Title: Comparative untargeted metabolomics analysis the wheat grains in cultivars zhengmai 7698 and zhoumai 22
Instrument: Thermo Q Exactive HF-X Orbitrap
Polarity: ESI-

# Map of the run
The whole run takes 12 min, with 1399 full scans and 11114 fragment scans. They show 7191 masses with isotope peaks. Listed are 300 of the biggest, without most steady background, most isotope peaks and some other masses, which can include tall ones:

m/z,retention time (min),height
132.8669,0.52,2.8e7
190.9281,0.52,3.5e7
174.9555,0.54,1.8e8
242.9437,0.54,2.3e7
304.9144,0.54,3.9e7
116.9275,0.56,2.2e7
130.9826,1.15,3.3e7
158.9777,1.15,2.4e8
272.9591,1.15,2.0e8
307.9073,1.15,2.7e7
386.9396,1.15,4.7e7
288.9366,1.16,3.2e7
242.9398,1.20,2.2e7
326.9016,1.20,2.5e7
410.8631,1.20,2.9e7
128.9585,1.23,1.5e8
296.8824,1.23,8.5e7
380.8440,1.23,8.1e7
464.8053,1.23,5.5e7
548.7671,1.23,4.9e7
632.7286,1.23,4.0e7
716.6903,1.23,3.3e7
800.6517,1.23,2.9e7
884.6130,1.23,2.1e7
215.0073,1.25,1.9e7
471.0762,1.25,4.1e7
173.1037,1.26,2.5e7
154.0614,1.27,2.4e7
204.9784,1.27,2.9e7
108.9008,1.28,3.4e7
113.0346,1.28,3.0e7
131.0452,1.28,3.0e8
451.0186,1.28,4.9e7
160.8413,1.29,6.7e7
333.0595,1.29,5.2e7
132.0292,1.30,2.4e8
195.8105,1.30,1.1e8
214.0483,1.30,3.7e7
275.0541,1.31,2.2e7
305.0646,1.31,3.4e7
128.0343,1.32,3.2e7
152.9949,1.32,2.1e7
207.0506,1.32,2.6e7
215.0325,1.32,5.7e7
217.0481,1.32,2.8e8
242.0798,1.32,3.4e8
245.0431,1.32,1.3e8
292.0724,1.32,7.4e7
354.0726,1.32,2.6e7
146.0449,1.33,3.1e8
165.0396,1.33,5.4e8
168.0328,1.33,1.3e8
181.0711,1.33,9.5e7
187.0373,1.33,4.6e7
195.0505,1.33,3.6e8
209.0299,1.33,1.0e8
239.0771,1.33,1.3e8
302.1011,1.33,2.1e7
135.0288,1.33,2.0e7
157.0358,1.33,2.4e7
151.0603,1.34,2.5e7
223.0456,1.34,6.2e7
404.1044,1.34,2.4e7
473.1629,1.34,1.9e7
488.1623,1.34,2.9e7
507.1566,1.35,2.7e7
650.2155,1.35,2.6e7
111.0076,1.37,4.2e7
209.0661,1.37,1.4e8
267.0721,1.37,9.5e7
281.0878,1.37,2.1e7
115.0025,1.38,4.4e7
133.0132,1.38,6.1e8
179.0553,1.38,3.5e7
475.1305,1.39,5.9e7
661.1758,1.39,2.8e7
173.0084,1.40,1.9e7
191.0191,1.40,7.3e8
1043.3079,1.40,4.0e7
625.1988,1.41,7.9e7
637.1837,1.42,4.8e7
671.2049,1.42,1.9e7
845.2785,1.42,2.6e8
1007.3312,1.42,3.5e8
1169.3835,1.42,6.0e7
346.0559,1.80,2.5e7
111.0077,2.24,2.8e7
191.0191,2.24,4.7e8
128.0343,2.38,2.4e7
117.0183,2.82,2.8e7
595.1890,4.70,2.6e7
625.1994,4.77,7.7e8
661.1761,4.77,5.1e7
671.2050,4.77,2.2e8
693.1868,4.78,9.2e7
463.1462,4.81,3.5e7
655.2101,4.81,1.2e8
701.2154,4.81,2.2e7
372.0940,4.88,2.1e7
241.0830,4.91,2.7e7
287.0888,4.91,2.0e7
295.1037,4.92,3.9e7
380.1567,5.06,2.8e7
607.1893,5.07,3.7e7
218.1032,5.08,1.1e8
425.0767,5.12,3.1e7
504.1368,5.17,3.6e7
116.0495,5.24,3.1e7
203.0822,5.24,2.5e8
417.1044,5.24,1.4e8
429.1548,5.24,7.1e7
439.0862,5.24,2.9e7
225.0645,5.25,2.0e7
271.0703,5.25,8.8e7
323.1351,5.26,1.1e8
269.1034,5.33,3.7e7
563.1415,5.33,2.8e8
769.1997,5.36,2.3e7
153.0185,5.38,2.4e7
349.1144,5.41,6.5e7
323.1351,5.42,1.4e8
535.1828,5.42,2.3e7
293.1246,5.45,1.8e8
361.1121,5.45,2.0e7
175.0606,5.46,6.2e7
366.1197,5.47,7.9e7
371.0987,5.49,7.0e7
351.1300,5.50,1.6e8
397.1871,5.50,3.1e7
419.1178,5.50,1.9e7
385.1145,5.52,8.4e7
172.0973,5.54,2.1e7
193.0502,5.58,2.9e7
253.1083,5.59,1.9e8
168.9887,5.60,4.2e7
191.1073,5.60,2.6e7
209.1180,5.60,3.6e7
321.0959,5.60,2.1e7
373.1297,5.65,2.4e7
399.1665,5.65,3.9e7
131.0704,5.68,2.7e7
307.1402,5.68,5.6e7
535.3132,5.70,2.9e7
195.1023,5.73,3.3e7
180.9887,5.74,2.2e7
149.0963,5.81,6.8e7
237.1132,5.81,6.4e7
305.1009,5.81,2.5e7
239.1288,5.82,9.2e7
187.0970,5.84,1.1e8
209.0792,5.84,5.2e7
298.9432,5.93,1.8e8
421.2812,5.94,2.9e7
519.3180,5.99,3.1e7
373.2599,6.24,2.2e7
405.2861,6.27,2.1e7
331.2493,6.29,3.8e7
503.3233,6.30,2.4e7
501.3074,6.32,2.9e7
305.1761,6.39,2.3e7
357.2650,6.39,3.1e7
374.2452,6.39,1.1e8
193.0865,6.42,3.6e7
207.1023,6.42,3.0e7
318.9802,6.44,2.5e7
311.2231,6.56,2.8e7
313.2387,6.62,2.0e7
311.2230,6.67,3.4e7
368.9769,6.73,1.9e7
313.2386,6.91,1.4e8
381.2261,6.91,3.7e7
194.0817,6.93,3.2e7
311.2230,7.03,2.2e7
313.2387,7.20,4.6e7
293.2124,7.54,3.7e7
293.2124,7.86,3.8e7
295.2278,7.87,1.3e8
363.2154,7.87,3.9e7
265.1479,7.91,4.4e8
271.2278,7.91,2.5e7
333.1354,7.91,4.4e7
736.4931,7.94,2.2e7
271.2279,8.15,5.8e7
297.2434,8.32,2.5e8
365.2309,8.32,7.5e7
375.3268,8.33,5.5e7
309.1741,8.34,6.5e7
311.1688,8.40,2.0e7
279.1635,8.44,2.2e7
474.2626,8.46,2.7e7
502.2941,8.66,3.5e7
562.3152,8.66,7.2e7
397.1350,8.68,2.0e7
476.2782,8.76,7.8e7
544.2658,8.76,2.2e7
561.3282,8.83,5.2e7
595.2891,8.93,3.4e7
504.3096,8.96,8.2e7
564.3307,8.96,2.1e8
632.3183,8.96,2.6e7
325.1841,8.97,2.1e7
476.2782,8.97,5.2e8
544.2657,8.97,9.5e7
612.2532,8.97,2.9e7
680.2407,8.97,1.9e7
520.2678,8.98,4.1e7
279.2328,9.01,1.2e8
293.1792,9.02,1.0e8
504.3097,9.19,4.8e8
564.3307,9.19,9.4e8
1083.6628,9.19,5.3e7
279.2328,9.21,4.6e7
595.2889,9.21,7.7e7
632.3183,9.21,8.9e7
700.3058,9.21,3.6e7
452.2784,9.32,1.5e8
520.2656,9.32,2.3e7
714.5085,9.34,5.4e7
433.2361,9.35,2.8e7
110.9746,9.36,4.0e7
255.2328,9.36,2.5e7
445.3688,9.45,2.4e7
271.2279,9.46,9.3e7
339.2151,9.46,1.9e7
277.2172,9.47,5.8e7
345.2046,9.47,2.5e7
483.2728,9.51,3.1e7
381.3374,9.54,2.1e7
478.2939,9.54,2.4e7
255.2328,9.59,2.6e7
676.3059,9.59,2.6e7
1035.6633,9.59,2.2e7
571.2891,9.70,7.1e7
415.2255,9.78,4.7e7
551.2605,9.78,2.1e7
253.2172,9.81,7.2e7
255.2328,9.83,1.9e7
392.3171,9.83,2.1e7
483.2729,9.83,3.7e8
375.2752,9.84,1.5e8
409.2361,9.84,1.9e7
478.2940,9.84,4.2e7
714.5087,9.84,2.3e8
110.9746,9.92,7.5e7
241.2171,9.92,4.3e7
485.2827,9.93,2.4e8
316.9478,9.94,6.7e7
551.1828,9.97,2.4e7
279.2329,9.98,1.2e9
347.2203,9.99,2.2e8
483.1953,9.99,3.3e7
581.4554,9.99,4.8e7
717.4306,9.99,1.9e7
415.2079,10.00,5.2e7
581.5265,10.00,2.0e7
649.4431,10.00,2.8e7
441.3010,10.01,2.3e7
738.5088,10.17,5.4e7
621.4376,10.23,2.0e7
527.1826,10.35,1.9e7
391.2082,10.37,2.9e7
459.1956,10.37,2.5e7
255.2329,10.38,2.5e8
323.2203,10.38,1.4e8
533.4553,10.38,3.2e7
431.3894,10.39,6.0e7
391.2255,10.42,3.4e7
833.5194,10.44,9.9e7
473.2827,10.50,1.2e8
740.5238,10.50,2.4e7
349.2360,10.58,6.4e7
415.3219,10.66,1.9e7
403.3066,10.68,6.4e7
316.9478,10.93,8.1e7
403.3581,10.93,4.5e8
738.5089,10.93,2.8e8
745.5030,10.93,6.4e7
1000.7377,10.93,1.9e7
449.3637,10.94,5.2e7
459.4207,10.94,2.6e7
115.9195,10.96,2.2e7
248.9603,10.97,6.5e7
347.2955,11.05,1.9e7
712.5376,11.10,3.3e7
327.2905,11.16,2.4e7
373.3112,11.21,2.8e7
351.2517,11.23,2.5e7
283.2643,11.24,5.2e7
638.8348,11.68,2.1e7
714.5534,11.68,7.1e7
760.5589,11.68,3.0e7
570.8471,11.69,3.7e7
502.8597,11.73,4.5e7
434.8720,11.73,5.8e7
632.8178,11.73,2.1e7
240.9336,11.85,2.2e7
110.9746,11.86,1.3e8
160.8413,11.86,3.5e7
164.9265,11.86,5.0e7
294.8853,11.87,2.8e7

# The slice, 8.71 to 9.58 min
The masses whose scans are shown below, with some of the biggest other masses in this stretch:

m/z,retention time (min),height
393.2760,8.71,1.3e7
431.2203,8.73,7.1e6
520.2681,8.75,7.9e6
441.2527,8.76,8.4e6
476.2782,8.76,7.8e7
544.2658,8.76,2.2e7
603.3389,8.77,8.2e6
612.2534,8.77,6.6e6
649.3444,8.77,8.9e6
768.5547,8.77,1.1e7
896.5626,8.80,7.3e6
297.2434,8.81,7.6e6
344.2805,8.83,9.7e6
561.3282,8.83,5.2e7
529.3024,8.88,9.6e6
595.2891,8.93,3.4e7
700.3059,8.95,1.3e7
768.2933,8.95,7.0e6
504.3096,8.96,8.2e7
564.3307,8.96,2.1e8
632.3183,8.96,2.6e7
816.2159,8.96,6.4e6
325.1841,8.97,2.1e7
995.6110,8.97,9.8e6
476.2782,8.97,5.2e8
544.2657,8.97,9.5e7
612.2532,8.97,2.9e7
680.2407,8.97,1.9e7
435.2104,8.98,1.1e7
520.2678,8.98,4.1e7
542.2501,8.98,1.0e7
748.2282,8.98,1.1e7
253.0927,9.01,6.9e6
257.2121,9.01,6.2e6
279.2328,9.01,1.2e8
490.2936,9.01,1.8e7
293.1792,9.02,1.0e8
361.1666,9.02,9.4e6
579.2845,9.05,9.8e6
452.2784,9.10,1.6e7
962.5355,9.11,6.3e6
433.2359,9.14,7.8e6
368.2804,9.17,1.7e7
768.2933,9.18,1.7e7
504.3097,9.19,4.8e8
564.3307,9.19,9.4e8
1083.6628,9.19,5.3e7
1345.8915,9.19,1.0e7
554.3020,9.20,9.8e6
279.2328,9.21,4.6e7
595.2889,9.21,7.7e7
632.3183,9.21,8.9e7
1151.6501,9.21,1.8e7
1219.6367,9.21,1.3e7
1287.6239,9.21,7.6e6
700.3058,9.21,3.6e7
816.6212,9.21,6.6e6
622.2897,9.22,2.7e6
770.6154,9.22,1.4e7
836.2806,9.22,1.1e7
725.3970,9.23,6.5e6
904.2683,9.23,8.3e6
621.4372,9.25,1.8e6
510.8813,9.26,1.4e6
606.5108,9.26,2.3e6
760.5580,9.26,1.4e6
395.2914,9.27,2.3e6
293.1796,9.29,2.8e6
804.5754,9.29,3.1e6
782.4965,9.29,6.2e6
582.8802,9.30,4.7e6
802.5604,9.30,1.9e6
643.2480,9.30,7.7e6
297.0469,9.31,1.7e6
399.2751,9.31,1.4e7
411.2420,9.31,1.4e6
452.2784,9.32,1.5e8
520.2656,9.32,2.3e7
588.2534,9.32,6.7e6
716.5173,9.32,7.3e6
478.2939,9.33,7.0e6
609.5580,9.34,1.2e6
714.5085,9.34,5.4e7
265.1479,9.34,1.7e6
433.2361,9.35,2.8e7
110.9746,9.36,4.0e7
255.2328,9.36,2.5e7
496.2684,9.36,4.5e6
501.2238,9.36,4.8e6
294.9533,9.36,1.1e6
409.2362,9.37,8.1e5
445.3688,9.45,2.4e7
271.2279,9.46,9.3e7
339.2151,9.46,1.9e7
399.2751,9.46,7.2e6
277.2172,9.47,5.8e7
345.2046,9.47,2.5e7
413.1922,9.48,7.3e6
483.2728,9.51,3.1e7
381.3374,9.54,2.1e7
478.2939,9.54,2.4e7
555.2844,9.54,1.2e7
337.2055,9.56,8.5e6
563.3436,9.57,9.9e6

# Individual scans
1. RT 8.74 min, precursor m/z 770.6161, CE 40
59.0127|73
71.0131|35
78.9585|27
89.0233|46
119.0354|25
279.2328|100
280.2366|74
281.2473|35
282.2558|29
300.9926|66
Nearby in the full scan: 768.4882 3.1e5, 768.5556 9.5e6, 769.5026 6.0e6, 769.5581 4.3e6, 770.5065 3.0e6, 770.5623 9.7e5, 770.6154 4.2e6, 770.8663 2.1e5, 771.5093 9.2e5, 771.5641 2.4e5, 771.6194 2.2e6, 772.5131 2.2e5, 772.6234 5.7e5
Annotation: Ion formula probably C44H84NO9-. The spectrum may be mixed.

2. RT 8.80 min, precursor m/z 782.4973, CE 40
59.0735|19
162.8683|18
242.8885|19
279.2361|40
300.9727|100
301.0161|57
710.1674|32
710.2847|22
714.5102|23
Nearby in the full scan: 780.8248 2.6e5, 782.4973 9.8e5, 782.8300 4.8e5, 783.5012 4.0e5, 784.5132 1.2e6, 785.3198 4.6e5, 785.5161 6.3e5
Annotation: Ion formula probably C42H73NO10P-.

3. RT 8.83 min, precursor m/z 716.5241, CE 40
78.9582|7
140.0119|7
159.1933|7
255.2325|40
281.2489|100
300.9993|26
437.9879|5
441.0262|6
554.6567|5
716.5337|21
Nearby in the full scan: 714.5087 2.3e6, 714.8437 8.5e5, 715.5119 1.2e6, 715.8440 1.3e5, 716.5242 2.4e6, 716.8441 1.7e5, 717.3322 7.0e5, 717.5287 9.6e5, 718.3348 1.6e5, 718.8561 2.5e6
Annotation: Ion formula C39H75NO8P-; adduct and structure open. This scan alone may not settle the call.

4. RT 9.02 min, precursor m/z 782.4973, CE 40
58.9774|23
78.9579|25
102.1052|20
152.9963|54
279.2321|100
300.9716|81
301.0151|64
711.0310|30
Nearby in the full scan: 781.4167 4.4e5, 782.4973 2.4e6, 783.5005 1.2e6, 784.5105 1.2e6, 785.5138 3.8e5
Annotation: Ion formula probably C42H73NO10P-. Estimated probability 0.76.
Fragment ions: 300.9716 = C10H6O9P- | 279.2321 = C18H31O2- | 78.9579 = O3P-

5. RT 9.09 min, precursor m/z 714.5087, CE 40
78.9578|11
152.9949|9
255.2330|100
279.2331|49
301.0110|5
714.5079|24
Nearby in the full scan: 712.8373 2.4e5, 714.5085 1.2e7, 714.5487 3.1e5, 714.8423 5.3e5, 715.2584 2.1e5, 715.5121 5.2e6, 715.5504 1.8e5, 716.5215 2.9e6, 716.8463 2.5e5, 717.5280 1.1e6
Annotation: Ion formula C39H73NO8P-; adduct and structure open. This scan alone may not settle the call.

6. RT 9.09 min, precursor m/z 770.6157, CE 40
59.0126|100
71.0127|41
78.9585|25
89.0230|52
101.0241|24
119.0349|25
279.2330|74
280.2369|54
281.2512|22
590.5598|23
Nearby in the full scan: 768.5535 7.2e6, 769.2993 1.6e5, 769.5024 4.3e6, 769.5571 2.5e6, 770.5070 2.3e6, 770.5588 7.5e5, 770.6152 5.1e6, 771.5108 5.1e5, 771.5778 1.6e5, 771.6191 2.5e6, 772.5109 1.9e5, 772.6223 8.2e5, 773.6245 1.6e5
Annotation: Probably HexCer 38:1;O3, C44H85NO9, as [M-H]-. Estimated probability 0.86.
Fragment ions: 119.0349 = C4H7O4- | 101.0241 = C4H5O3- | 89.0230 = C3H5O3- | 71.0127 = C3H3O2- | 59.0126 = C2H3O2-

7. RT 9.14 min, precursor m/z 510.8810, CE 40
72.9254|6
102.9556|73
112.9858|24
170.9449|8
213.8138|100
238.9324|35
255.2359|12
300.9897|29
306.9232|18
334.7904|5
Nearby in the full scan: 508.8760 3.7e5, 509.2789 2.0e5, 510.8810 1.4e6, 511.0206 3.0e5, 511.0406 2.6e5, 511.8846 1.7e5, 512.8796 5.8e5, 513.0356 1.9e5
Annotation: Likely inorganic or metal-containing ion. Estimated probability 0.80.

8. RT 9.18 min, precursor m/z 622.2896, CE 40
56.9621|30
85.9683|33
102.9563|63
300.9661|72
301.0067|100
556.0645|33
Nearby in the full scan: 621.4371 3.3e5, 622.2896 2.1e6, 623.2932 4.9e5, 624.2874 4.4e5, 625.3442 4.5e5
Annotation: Ion formula probably C27H51ClNNaO9P-. Another ion of the same compound would help confirm this. Estimated probability 0.75.

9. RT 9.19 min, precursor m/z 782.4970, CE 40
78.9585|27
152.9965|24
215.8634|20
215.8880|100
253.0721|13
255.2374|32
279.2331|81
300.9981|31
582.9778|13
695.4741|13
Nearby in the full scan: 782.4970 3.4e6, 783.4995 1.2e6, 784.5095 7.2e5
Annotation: Ion formula probably C42H73NO10P-.

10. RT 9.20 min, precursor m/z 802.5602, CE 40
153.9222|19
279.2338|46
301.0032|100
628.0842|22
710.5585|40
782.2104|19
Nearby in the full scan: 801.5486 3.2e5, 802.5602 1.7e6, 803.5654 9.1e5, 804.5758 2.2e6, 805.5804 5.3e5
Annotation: Ion formula C43H81NO10P-; adduct and structure open.

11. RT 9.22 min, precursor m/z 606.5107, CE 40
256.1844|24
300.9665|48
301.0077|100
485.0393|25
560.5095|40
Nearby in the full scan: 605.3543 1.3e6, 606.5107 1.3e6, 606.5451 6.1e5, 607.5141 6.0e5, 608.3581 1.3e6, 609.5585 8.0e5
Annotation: Ion formula probably C37H68NO5-. Much of the strong signal is not assigned to this ion.

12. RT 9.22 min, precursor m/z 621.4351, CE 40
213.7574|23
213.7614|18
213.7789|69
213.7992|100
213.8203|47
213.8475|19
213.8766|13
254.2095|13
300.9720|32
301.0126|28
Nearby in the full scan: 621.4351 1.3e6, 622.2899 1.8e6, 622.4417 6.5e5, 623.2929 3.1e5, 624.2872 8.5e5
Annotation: Ion formula probably C36H61O8-. This scan alone may not settle the call. Much of the strong signal is not assigned to this ion.

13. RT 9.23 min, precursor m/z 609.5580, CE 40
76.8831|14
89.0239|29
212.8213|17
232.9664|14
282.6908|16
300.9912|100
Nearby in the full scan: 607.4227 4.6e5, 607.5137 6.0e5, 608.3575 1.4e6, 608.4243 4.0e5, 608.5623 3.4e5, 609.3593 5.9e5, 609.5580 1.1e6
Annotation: Likely inorganic or metal-containing ion. This scan alone may not settle the call. Estimated probability 0.78.

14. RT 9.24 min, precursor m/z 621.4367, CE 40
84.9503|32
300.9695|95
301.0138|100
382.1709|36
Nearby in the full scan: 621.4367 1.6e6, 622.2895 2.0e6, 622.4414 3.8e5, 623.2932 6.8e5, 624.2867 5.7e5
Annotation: Ion formula probably C36H61O8-. This scan alone may not settle the call. Much of the strong signal is not assigned to this ion.

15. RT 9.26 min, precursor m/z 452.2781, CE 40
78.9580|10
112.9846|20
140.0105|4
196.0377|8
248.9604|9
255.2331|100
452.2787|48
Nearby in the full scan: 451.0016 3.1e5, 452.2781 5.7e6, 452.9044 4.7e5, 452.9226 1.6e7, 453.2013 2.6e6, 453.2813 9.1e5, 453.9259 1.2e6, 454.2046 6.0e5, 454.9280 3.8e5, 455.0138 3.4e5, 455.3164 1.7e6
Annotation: Ion formula probably C21H43NO7P-. This scan alone may not settle the call. The spectrum may be mixed.

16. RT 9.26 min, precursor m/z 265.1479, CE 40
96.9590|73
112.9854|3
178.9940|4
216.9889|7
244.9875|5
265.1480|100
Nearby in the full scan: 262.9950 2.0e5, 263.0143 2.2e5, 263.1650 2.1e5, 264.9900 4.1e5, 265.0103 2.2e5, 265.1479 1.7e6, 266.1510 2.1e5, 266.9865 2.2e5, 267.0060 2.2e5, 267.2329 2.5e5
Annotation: Ranked ion formulas (unconfirmed): C12H25O4S-, score 0.21.

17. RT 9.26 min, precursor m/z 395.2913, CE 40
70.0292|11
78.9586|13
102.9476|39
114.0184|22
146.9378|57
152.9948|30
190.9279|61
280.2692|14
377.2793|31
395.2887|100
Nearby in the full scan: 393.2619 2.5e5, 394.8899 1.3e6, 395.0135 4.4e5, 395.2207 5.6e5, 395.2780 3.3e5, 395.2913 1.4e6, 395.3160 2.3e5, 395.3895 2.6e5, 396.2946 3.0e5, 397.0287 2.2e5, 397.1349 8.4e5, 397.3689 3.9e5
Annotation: Ion formula probably C22H39N2O4-. The spectrum may be mixed.

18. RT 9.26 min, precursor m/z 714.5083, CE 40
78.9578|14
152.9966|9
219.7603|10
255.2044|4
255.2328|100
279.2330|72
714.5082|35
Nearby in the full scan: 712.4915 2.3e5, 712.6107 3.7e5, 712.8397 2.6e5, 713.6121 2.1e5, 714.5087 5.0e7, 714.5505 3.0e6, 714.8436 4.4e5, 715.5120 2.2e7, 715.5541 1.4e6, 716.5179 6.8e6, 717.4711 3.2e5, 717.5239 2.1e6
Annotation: Ion formula C39H73NO8P-; adduct and structure open. This scan alone may not settle the call.

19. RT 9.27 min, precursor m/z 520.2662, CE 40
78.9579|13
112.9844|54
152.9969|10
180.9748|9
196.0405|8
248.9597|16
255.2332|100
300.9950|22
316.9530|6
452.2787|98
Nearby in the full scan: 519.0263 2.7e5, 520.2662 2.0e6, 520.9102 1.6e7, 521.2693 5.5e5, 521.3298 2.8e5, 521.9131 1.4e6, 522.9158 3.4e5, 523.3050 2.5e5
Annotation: Ion formula probably C22H44NNaO9P-. Another ion of the same compound would help confirm this. The spectrum may be mixed.

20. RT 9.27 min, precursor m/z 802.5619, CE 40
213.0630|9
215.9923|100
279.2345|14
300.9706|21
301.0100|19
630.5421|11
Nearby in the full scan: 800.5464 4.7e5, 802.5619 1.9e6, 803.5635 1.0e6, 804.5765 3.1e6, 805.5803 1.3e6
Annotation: Probably PC 34:2, C42H80NO8P, as [M+HCOO]-. Estimated probability 0.74.
Fragment ions: 630.5421 = C40H72NO4- | 301.0100 = C11H10O8P-

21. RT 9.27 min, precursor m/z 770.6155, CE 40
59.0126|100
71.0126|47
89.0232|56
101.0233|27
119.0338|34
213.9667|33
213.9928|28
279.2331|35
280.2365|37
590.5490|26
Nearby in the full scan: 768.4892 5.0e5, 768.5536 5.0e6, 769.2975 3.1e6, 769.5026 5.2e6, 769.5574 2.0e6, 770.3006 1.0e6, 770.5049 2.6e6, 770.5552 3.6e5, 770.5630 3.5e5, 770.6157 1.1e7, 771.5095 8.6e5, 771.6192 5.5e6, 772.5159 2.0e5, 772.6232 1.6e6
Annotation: Probably HexCer 38:1;O3, C44H85NO9, as [M-H]-. Estimated probability 0.86.
Fragment ions: 590.5490 = C38H72NO3- | 119.0338 = C4H7O4- | 101.0233 = C4H5O3- | 89.0232 = C3H5O3- | 71.0126 = C3H3O2- | 59.0126 = C2H3O2-

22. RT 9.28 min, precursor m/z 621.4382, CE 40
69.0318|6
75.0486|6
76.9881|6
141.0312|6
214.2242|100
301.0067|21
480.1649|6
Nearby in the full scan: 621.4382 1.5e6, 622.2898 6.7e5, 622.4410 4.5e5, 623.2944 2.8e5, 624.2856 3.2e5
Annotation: Ion formula probably C36H61O8-. This scan alone may not settle the call. Much of the strong signal is not assigned to this ion.

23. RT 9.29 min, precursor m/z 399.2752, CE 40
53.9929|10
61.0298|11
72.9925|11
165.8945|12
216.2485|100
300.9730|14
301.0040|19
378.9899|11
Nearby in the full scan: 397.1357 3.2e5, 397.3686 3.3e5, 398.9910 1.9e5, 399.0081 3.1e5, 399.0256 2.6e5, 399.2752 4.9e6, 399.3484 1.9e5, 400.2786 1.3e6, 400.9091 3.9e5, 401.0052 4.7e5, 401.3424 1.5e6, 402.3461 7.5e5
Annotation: Ion formula probably C22H39O6-. Much of the strong signal is not assigned to this ion.

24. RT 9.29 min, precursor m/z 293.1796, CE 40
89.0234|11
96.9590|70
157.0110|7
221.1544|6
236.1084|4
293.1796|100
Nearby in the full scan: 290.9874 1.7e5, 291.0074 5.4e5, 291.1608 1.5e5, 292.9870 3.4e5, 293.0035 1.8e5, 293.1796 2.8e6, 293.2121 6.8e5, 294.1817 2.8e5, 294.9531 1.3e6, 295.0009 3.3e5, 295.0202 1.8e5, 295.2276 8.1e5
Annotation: Ranked ion formulas (unconfirmed): C14H29O4S-, score 0.61. The first would be C14H30O4S as [M-H]-. Assuming C14H29O4S-: fragment formulas: 96.9590 HO4S-, 89.0234 C3H5O3-.

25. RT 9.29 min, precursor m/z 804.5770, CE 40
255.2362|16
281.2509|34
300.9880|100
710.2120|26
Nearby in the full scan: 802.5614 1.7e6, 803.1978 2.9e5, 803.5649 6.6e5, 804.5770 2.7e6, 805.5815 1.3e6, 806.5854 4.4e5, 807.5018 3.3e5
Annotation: Ion formula C43H83NO10P-; adduct and structure open.

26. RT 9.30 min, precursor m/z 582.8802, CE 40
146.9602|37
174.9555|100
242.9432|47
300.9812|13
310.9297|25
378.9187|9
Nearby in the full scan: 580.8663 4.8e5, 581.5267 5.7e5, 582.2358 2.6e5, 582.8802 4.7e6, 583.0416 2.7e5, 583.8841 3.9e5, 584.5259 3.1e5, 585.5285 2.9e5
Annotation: Likely inorganic or metal-containing ion. Estimated probability 0.80.

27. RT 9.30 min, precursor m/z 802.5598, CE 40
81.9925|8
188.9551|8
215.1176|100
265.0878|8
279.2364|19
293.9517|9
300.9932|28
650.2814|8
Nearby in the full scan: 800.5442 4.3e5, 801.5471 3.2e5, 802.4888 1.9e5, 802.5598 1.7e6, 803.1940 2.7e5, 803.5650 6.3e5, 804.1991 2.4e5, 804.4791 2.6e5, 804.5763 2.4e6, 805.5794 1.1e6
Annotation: Ion formula probably C43H81NO10P-.

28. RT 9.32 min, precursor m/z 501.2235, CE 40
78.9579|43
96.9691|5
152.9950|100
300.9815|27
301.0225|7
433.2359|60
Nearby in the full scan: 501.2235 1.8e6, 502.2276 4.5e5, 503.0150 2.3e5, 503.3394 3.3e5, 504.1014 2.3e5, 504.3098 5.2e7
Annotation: A weak lead: LPA 18:2, C21H39O7P, [M-H+HCOONa]-. Another ion of the same compound would help confirm this. Estimated probability 0.69.
Fragment ions: 96.9691 = H2O4P- | 78.9579 = O3P-

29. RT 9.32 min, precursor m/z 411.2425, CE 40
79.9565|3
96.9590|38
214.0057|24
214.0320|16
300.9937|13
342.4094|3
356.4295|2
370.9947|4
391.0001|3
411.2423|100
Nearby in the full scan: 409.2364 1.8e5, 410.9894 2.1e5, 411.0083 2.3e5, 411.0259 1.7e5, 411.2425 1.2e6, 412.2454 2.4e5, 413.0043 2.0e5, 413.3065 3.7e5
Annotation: Ion formula C19H38O7P-; adduct and structure open. What was isolated is the M+2 isotope of that ion.

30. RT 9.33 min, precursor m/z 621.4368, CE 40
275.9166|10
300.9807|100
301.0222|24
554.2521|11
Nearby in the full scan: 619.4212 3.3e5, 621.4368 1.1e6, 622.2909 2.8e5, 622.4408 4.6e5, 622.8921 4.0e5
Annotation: Ion formula probably C36H61O8-. This scan alone may not settle the call. Much of the strong signal is not assigned to this ion.

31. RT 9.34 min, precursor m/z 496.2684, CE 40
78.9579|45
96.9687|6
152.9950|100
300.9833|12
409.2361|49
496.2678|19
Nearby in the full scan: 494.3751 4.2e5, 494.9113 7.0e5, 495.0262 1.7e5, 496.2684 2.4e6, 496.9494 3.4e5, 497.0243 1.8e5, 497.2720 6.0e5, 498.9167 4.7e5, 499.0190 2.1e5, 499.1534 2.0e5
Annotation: LPS 16:0, C22H44NO9P, [M-H]- (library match).
Fragment ions: 496.2678 = C22H43NO9P- (precursor) | 152.9950 = C3H6O5P- | 96.9687 = H2O4P- | 78.9579 = O3P-

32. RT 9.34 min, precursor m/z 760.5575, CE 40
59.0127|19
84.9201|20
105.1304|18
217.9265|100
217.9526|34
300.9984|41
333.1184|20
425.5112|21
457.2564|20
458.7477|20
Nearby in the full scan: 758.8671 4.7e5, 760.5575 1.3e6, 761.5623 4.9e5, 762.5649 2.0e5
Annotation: Ion formula probably C41H78NO11-. Much of the strong signal is not assigned to this ion.

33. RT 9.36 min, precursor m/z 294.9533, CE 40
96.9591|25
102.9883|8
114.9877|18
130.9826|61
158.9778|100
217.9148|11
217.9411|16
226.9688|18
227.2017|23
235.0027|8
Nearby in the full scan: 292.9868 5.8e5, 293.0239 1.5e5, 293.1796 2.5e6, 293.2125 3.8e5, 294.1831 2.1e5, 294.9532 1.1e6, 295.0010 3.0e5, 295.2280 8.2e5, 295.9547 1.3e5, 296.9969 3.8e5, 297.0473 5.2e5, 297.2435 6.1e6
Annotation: Likely inorganic or metal-containing ion. Estimated probability 0.80. The spectrum may be mixed.

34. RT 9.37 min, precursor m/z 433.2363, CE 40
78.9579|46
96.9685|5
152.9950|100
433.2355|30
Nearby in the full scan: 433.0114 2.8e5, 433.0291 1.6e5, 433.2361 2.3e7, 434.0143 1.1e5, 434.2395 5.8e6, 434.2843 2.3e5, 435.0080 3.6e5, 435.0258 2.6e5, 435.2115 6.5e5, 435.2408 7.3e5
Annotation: Appears at about the same time as scan 28, and the two masses fit one molecule, C21H39O7P, as [M-H+HCOONa]- there and [M-H]- here. That would make the ion C21H38O7P-.
Fragment ions: 433.2355 = C21H38O7P- (precursor) | 152.9950 = C3H6O5P- | 96.9685 = H2O4P- | 78.9579 = O3P-

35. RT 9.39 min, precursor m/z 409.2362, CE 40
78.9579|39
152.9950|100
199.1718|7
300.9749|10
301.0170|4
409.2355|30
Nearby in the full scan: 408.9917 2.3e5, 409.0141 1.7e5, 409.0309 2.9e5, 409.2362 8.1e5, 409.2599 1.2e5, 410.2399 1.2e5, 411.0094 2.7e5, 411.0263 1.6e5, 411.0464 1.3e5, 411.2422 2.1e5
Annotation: A weak lead: LPA 16:0, C19H39O7P, [M-H]-. Estimated probability 0.54. The spectrum may be mixed.
Fragment ions: 409.2355 = C19H38O7P- (precursor) | 152.9950 = C3H6O5P- | 78.9579 = O3P-

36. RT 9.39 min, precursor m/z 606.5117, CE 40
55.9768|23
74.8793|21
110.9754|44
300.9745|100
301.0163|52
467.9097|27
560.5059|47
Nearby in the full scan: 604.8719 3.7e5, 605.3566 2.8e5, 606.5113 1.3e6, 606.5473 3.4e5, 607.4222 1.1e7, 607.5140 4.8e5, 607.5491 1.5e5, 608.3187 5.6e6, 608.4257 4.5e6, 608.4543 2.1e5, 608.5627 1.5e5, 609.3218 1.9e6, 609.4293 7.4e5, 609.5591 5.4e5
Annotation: Ion formula probably C37H68NO5-. This scan alone may not settle the call. Much of the strong signal is not assigned to this ion.

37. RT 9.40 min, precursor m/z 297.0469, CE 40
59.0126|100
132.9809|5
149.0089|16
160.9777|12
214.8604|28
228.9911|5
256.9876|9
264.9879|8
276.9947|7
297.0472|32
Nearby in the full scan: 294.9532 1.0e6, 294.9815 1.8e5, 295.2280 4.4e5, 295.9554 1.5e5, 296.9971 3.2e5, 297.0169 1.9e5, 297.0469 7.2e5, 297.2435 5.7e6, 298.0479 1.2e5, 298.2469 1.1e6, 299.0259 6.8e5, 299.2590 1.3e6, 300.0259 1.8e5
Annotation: Ranked ion formulas (unconfirmed): C10H9N4O7-, score 0.21. The spectrum may be mixed.

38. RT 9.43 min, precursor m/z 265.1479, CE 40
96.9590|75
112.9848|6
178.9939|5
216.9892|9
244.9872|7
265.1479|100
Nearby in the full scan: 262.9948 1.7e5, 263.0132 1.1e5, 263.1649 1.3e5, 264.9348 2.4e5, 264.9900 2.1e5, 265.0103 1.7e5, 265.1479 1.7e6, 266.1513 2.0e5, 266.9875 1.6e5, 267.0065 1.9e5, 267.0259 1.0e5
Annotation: Ranked ion formulas (unconfirmed): C12H25O4S-, score 0.36.

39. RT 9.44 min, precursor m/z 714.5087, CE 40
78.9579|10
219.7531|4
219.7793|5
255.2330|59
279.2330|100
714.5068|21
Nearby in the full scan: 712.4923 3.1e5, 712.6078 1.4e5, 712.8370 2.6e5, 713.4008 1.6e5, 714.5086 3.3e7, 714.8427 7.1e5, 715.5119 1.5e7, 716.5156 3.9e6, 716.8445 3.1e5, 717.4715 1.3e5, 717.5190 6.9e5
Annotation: Ion formula C39H73NO8P-; adduct and structure open. This scan alone may not settle the call.

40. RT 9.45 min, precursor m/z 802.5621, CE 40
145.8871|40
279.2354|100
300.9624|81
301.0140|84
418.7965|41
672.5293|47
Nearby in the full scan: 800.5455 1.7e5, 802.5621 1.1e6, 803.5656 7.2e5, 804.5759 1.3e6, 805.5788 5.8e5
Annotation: Ion formula probably C43H81NO10P-.

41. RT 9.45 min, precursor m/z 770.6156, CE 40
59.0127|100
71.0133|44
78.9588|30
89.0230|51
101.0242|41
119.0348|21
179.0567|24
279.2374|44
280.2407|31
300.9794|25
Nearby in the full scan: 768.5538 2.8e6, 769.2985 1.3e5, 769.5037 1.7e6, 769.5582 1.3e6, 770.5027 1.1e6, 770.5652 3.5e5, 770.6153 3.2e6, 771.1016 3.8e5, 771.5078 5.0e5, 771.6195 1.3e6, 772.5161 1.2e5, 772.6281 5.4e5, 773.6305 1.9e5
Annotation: Probably HexCer 38:1;O3, C44H85NO9, as [M-H]-. Estimated probability 0.82.
Fragment ions: 179.0567 = C9H9NO3-• | 119.0348 = C4H7O4- | 101.0242 = C4H5O3- | 89.0230 = C3H5O3- | 71.0133 = C3H3O2- | 59.0127 = C2H3O2-

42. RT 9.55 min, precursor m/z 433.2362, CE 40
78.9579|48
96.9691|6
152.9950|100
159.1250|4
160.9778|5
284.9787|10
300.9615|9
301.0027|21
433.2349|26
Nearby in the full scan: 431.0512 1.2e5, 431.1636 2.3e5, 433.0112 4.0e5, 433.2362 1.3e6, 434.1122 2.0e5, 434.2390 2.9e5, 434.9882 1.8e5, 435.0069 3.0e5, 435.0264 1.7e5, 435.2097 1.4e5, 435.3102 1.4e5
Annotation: This mass peaks at the same time as that of scan 28, and together they fit one molecule, C21H39O7P, as [M-H+HCOONa]- there and [M-H]- here. That would make the ion C21H38O7P-.
Fragment ions: 433.2349 = C21H38O7P- (precursor) | 152.9950 = C3H6O5P- | 96.9691 = H2O4P- | 78.9579 = O3P-

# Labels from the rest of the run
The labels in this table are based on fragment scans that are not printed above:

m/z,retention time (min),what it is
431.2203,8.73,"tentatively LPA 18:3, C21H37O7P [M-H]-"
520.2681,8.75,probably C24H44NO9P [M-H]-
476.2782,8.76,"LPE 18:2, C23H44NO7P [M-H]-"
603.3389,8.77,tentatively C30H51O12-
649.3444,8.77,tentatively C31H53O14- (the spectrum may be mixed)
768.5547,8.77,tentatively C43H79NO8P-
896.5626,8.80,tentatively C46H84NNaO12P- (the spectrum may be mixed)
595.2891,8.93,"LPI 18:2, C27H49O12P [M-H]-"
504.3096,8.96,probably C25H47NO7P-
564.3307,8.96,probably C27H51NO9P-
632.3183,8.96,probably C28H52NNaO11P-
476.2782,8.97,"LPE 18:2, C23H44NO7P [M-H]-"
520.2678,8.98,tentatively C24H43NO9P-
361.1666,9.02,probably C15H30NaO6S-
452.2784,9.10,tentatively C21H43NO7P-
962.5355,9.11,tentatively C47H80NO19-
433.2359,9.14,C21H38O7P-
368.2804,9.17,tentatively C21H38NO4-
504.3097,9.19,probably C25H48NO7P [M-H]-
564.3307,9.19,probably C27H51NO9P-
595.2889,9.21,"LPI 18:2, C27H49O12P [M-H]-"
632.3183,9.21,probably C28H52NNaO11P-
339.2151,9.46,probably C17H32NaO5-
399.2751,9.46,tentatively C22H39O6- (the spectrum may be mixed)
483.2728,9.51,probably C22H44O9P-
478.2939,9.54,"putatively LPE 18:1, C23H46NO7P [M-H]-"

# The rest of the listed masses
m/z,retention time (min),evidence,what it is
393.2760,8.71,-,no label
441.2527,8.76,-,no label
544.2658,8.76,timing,probably [M-H+HCOONa]- of the molecule that gives 476.2782 (LPE 18:2)
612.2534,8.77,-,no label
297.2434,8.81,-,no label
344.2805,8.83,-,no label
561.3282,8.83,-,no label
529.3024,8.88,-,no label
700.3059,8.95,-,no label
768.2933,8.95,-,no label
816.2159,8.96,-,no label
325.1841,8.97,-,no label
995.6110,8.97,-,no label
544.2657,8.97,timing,probably [M-H+HCOONa]- of the molecule that gives 476.2782 (LPE 18:2)
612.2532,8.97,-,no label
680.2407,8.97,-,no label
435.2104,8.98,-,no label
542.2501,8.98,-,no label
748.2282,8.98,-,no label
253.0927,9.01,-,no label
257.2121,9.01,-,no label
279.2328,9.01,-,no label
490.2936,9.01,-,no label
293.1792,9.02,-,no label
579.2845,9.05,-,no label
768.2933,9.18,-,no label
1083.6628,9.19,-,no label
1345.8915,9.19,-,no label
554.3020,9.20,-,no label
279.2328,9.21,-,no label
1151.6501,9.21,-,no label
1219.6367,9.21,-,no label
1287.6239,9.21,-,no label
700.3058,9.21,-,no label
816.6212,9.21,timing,probably [M+HCOO]- of the molecule that gives 770.6154 (likely HexCer 38:1;O3)
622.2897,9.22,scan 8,tentatively C27H51ClNNaO9P-
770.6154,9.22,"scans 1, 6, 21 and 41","likely HexCer 38:1;O3, C44H85NO9 [M-H]-"
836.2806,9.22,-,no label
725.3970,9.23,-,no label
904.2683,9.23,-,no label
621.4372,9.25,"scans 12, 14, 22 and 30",tentatively C36H61O8- (the spectrum may be mixed)
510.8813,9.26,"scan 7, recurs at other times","probably an inorganic or metal-containing ion (perhaps background, or a peak's tail)"
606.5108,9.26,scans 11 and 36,tentatively C37H68NO5- (the spectrum may be mixed)
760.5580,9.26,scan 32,tentatively C41H78NO11- (the spectrum may be mixed)
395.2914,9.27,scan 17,tentatively C22H39N2O4- (the spectrum may be mixed)
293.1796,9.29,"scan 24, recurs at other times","no label (perhaps background, or a peak's tail)"
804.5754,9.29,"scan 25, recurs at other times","probably C43H83NO10P- (perhaps background, or a peak's tail)"
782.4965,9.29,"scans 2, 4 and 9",tentatively C42H73NO10P-
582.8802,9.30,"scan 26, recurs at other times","probably an inorganic or metal-containing ion (perhaps background, or a peak's tail)"
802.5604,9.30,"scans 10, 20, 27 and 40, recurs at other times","likely PC 34:2, C42H80NO8P [M+HCOO]- (perhaps background, or a peak's tail)"
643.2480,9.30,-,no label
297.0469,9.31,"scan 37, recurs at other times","no label (perhaps background, or a peak's tail)"
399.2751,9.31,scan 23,tentatively C22H39O6- (the spectrum may be mixed)
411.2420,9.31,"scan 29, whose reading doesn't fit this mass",no label
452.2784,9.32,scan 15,tentatively C21H43NO7P- (the spectrum may be mixed)
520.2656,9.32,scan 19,tentatively C22H44NNaO9P- (the spectrum may be mixed)
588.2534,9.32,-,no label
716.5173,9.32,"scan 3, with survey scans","probably an isotope peak of 714.5085, and not the ion that its scan alone suggests"
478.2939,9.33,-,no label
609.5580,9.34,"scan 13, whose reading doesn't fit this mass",no label
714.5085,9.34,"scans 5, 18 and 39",probably C39H73NO8P-
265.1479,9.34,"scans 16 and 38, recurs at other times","no label (perhaps background, or a peak's tail)"
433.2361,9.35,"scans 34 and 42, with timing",probably [M-H]- of the molecule that gives 501.2238 (tentatively LPA 18:2)
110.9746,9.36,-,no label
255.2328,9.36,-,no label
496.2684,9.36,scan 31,"putatively LPS 16:0, C22H44NO9P [M-H]-"
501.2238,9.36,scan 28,"tentatively LPA 18:2, C21H39O7P [M-H+HCOONa]-"
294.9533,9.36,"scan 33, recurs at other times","probably an inorganic or metal-containing ion (perhaps background, or a peak's tail)"
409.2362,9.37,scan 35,"tentatively LPA 16:0, C19H39O7P [M-H]- (the spectrum may be mixed)"
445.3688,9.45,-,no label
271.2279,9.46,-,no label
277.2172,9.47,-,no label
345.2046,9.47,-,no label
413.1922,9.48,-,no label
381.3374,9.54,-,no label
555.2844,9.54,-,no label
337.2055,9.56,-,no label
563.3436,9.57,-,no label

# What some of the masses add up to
- At 8.76 min, 2 masses probably come from one molecule, LPE 18:2 (C23H44NO7P): 476.2782 [M-H]- and 544.2658 [M-H+HCOONa]-.
- At 8.97 min, 2 masses probably come from one molecule, LPE 18:2 (C23H44NO7P): 476.2782 [M-H]- and 544.2657 [M-H+HCOONa]-.
- At 9.22 min, 2 masses probably come from one molecule, likely HexCer 38:1;O3 (C44H85NO9): 770.6154 [M-H]- and 816.6212 [M+HCOO]-.
- At 9.36 min, 2 masses probably come from one molecule, tentatively LPA 18:2 (C21H39O7P): 501.2238 [M-H+HCOONa]- and 433.2361 [M-H]-.